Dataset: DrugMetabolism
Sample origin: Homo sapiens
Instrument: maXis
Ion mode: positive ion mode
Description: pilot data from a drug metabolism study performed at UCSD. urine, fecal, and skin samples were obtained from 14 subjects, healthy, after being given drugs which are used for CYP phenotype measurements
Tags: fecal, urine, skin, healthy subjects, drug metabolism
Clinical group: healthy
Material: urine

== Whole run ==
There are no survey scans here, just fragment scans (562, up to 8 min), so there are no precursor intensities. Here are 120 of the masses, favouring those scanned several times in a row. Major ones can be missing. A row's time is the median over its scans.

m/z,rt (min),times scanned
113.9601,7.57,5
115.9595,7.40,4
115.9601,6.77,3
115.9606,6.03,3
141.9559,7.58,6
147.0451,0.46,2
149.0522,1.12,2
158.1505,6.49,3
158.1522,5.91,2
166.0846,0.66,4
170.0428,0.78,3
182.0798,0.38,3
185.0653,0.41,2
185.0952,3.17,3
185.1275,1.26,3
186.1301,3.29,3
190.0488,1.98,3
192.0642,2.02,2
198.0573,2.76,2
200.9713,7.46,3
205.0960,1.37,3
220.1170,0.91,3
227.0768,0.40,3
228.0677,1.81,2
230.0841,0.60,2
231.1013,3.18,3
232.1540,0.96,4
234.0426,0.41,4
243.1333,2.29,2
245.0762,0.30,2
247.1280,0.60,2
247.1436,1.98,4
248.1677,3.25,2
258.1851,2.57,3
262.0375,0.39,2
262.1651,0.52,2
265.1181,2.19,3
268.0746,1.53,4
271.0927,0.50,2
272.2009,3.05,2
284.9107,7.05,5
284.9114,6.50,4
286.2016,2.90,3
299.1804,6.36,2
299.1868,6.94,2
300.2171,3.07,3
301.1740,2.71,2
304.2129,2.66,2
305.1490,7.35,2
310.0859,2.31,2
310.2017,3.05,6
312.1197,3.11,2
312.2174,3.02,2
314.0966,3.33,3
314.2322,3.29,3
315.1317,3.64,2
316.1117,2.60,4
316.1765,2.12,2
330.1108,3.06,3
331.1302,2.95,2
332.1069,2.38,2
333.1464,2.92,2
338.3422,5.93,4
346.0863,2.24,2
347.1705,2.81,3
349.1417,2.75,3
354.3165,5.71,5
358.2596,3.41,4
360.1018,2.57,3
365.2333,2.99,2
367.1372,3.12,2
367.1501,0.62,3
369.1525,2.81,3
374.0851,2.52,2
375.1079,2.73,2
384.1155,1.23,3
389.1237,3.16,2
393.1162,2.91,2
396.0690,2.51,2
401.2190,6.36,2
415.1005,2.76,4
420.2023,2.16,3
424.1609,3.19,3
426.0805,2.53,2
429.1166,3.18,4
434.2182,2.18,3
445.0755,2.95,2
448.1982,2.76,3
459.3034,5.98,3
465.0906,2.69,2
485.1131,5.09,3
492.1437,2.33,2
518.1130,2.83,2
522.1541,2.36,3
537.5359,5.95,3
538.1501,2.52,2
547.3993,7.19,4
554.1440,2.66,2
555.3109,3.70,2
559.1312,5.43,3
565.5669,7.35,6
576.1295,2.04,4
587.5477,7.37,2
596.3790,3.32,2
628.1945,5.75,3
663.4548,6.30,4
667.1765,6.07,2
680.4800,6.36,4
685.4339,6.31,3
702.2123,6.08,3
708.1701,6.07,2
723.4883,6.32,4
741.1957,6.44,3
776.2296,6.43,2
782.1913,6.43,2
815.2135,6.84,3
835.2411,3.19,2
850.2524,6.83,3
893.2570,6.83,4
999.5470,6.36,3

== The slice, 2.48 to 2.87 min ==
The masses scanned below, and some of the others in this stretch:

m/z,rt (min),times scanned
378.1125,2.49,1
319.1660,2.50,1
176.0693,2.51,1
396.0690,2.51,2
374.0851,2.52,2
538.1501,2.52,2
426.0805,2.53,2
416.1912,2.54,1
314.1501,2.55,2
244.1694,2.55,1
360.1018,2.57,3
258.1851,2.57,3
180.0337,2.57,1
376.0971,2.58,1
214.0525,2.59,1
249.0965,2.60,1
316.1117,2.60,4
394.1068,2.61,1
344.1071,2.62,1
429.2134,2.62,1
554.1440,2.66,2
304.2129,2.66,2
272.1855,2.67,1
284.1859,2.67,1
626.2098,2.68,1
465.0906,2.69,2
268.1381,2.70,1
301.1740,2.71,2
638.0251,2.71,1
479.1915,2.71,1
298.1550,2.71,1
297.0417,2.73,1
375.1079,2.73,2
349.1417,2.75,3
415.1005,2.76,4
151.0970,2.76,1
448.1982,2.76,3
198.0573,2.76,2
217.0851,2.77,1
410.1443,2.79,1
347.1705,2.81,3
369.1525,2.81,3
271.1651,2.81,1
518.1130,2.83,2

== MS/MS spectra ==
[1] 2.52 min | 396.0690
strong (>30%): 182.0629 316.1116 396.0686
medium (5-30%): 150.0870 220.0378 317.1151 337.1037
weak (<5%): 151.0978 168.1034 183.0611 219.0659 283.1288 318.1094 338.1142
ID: Neutral losses: SO3 to 316.1116. Fragments: 316.1116 C16H18N3O2S+, 182.0629 C9H12NOS+. C16H18N3O5S2+; most likely C16H17N3O5S2 as [M+H]+. No structure assigned. Confidence 0.81.
Structure candidates for C16H17N3O5S2 [M+H]+, most likely first:
0.18 COc1c(C)cnc(CSc2nc3ccc(OS(=O)(=O)O)cc3[nH]2)c1C (in silico)
0.82 something else

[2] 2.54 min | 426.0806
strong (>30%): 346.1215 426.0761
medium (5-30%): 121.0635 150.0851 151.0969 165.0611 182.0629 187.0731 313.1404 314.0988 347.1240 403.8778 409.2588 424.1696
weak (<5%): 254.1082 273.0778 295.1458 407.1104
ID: Neutral losses: SO3 to 346.1215. Best ion formula, uncertain: C17H20N3O6S2+. A better scan would help confirm this. Confidence 0.66.

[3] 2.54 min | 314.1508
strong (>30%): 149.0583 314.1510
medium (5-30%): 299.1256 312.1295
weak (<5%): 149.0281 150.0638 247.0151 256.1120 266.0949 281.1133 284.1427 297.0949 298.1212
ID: Candidate ion formulas, none certain: C17H20N3O3+, score 0.46.

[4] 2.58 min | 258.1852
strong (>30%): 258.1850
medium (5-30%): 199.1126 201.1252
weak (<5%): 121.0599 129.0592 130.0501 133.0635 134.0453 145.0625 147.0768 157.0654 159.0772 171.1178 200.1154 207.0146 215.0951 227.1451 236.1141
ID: Neutral losses: C3H9N to 199.1126. The ion is C17H24NO+. Confidence 0.94. Likely class: Morphinans. A better scan would help confirm this.

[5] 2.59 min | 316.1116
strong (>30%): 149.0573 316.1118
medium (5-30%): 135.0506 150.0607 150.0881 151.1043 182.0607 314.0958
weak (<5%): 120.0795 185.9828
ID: C16H18N3O2S+; most likely C16H17N3O2S as [M+H]+. No structure assigned. Confidence 0.93. Likely class: Benzimidazoles. A better scan would help confirm this.

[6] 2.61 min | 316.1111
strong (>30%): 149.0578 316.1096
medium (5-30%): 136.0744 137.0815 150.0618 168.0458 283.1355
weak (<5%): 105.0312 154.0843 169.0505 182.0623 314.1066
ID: C16H18N3O2S+; most likely C16H17N3O2S as [M+H]+. No structure assigned. Confidence 0.93. Likely class: Benzimidazoles. A better scan would help confirm this.

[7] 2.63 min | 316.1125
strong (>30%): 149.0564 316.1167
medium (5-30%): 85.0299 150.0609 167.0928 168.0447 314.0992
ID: C16H18N3O2S+; most likely C16H17N3O2S as [M+H]+. No structure assigned. A better scan would help confirm this. Confidence 0.92.

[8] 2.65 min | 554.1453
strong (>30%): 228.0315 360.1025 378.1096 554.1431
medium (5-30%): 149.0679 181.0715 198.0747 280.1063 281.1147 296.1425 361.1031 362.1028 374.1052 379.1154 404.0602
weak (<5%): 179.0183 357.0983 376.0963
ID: Neutral losses: C6H8O6 to 378.1096. Peaks explained: 280.1063 C16H14N3O2+, 228.0315 C9H10NO4S+, 198.0747 C9H12NO4+, 181.0715 C6H13O6+, 179.0183 C5H7O7+. Best ion formula, uncertain: C23H28N3O11S+. Confidence 0.58.

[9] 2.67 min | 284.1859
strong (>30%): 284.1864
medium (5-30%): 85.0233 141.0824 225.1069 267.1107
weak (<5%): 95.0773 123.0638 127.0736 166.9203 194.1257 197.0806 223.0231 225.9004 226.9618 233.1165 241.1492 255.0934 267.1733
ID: Best ion formula, uncertain: C15H26NO4+. A better scan would help confirm this.

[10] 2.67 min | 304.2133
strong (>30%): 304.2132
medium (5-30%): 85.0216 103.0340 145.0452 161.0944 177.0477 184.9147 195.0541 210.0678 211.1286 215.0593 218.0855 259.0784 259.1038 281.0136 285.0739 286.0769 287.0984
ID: Best ion formula, uncertain: C15H30NO5+. A better scan would help confirm this.

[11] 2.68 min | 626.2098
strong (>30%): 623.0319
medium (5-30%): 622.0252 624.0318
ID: The ion is C28H36NO15+. A better scan would help confirm this. Some main peaks are unassigned, so the spectrum may be mixed.

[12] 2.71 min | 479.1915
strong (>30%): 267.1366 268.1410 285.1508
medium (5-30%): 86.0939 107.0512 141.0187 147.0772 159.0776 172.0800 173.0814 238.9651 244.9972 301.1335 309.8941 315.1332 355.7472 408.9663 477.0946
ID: Fragment formulas: 315.1332 C22H19O2+, 267.1366 C18H19O2+, 173.0814 C8H13O4+, 141.0187 C6H5O4+. Best ion formula, uncertain: C24H31O10+.

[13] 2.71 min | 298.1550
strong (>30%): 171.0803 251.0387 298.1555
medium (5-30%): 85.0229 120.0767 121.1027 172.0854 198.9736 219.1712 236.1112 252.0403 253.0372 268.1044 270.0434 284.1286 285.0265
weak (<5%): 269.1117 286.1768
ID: Best ion formula, uncertain: C17H20N3O2+. A better scan would help confirm this.

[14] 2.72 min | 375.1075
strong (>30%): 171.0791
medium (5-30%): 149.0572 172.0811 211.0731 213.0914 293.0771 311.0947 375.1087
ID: Peaks explained: 293.0771 C18H13O4+, 213.0914 C14H13O2+, 211.0731 C14H11O2+, 171.0791 C12H11O+. Best ion formula, uncertain: C19H19O8+. Confidence 0.67.

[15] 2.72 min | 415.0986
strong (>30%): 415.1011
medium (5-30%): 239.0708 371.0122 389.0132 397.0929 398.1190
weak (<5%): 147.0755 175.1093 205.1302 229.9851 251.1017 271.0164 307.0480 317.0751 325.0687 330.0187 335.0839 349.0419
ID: The ion is C19H20NaO9+. This ion alone may not settle the call.

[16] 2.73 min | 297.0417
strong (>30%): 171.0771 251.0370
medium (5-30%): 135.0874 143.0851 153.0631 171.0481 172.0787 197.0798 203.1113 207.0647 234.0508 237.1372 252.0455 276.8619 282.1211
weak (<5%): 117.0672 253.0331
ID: Neutral losses: CH2O2 to 251.0370. By mass alone: 143.0851 C11H11+.

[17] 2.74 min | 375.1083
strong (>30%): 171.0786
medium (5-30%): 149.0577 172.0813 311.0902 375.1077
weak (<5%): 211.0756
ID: Unassigned.

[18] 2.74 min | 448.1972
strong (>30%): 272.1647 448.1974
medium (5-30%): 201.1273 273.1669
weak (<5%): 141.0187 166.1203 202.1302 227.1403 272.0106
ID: Neutral losses: C6H8O6 to 272.1647. Fragments: 272.1647 C17H22NO2+, 227.1403 C16H19O+, 201.1273 C14H17O+, 141.0187 C6H5O4+. C23H30NO8+; most likely C23H29NO8 as [M+H]+. No structure assigned. Confidence 0.82.

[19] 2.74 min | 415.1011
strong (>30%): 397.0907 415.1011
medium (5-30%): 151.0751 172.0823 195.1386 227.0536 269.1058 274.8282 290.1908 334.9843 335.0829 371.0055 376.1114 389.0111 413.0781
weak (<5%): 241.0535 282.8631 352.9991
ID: Neutral losses: H2O to 397.0907. The ion is C19H20NaO9+. This ion alone may not settle the call.

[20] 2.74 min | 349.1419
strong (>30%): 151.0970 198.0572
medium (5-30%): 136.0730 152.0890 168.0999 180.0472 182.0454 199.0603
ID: Best ion formula, uncertain: C20H22NaO4+. This ion alone may not settle the call. Some main peaks are unassigned, so the spectrum may be mixed.

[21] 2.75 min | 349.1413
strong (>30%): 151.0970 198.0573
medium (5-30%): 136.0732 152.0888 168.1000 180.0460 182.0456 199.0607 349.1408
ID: Best ion formula, uncertain: C20H22NaO4+. This ion alone may not settle the call. Some main peaks are unassigned, so the spectrum may be mixed.

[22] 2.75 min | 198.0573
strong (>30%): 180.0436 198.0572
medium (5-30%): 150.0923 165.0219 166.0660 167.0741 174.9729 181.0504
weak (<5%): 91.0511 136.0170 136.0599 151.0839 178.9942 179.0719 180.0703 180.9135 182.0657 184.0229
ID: The ion is C9H12NO2S+. A better scan would help confirm this.

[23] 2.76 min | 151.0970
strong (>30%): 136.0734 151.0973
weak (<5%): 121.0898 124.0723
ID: Best ion formula, uncertain: C7H11N4+. Confidence 0.63.

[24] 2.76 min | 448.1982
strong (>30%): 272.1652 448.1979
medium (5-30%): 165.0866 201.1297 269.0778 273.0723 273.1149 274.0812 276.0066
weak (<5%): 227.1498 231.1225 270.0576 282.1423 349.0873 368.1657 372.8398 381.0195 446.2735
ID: Neutral losses: C6H8O6 to 272.1652. C23H30NO8+; most likely C23H29NO8 as [M+H]+. No structure assigned. A better scan would help confirm this. Confidence 0.81.

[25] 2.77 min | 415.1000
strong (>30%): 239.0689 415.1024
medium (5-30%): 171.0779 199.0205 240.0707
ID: Neutral losses: C6H8O6 to 239.0689. C19H20NaO9+; most likely C19H20O9 as [M+Na]+. No structure assigned. This ion alone may not settle the call. Confidence 0.83.

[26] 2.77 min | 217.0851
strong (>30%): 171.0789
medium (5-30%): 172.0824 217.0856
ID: Neutral losses: CH2O2 to 171.0789. C13H13O3+; most likely C13H12O3 as [M+H]+. No structure assigned. Confidence 0.75.

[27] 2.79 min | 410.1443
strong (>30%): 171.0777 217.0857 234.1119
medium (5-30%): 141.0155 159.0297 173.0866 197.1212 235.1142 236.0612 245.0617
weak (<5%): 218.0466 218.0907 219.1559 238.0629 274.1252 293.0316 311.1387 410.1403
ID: Appears at about the same time as scan 25, and together they fit one molecule, C19H20O9, as [M+Na]+ there and [M+NH4]+ here. So this ion is probably C19H24NO9+.

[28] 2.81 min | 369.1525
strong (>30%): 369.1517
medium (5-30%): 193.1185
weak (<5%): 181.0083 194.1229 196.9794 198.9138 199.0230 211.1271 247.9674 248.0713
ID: Neutral losses: C6H8O6 to 193.1185. Fragment formulas: 199.0230 C8H7O6+, 193.1185 C10H18NaO2+. C16H26NaO8+; most likely C16H26O8 as [M+Na]+. No structure assigned. Confidence 0.89.

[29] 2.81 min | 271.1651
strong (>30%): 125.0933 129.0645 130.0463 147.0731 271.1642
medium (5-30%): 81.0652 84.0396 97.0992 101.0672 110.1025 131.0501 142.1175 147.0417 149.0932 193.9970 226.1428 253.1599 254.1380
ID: Neutral losses: NH3 to 254.1380. The ion is C13H23N2O4+. A better scan would help confirm this.

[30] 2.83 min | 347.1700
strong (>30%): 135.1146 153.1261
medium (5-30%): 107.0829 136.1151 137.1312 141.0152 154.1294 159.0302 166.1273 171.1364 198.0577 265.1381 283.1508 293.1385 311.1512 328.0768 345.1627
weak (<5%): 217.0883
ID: Elutes with scan 28, and together they fit one molecule, C16H26O8, as [M+Na]+ there and [M+H]+ here. That would make the ion C16H27O8+.

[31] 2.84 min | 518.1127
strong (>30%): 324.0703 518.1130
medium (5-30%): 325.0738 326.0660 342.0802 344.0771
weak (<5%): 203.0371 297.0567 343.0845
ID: Neutral losses: C6H8O6 to 342.0802. Tentatively 1-hydroxymidazolam beta-glucuronide, O=C(O)C1OC(OCc2ncc3n2-c2ccc(Cl)cc2C(c2ccccc2F)=NC3)C(O)C(O)C1O or a related isomer (C24H21ClFN3O7, [M+H]+). Confidence 0.67. Likely class: Benzodiazepines.

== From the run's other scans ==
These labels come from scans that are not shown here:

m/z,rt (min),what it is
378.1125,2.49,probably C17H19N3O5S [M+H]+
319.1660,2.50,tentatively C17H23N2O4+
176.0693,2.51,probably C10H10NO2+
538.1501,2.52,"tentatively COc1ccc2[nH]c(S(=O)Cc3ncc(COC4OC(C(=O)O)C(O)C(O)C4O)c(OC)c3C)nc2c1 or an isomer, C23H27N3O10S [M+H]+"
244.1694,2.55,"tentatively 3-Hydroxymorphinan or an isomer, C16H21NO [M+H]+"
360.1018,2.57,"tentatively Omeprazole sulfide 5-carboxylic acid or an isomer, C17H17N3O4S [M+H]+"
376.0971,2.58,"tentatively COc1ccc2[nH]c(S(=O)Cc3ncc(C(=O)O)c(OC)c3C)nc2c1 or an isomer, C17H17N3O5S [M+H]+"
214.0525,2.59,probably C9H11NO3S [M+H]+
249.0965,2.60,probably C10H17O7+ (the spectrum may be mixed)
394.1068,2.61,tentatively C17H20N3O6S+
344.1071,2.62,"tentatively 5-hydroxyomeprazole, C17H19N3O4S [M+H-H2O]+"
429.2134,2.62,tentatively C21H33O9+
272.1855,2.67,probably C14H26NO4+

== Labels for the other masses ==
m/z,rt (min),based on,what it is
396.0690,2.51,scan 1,probably C16H17N3O5S2 [M+H]+
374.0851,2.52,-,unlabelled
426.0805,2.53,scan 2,tentatively C17H20N3O6S2+
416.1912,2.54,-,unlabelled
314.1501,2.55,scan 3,unlabelled
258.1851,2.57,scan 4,probably C17H24NO+
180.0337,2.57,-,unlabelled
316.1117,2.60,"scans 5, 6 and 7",probably C16H17N3O2S [M+H]+
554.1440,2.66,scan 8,tentatively C23H28N3O11S+
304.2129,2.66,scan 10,tentatively C15H30NO5+
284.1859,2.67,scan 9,tentatively C15H26NO4+
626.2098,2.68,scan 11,probably C28H36NO15+ (the spectrum may be mixed)
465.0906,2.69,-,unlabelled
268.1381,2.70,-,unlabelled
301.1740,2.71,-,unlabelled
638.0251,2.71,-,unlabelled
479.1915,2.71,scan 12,tentatively C24H31O10+
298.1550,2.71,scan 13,tentatively C17H20N3O2+
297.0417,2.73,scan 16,unlabelled
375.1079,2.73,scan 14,tentatively C19H19O8+
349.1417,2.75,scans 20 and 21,tentatively C20H22NaO4+ (the spectrum may be mixed)
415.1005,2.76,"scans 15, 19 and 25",probably C19H20O9 [M+Na]+
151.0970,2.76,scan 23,tentatively C7H11N4+
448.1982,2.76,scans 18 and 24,probably C23H29NO8 [M+H]+
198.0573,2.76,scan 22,probably C9H12NO2S+
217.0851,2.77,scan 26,probably C13H12O3 [M+H]+
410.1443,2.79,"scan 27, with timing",probably [M+NH4]+ of the molecule that gives 415.1005 (C19H20O9)
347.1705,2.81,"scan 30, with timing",probably [M+H]+ of the molecule that gives 369.1525 (C16H26O8)
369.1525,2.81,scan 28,probably C16H26O8 [M+Na]+
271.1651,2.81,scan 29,probably C13H23N2O4+
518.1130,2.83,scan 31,"tentatively 1-hydroxymidazolam beta-glucuronide or an isomer, C24H21ClFN3O7 [M+H]+"

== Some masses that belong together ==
- At 2.76 min, 2 masses probably come from one molecule, C19H20O9: 415.1005 [M+Na]+ and 410.1443 [M+NH4]+.
- At 2.81 min, 2 masses probably come from one molecule, C16H26O8: 369.1525 [M+Na]+ and 347.1705 [M+H]+.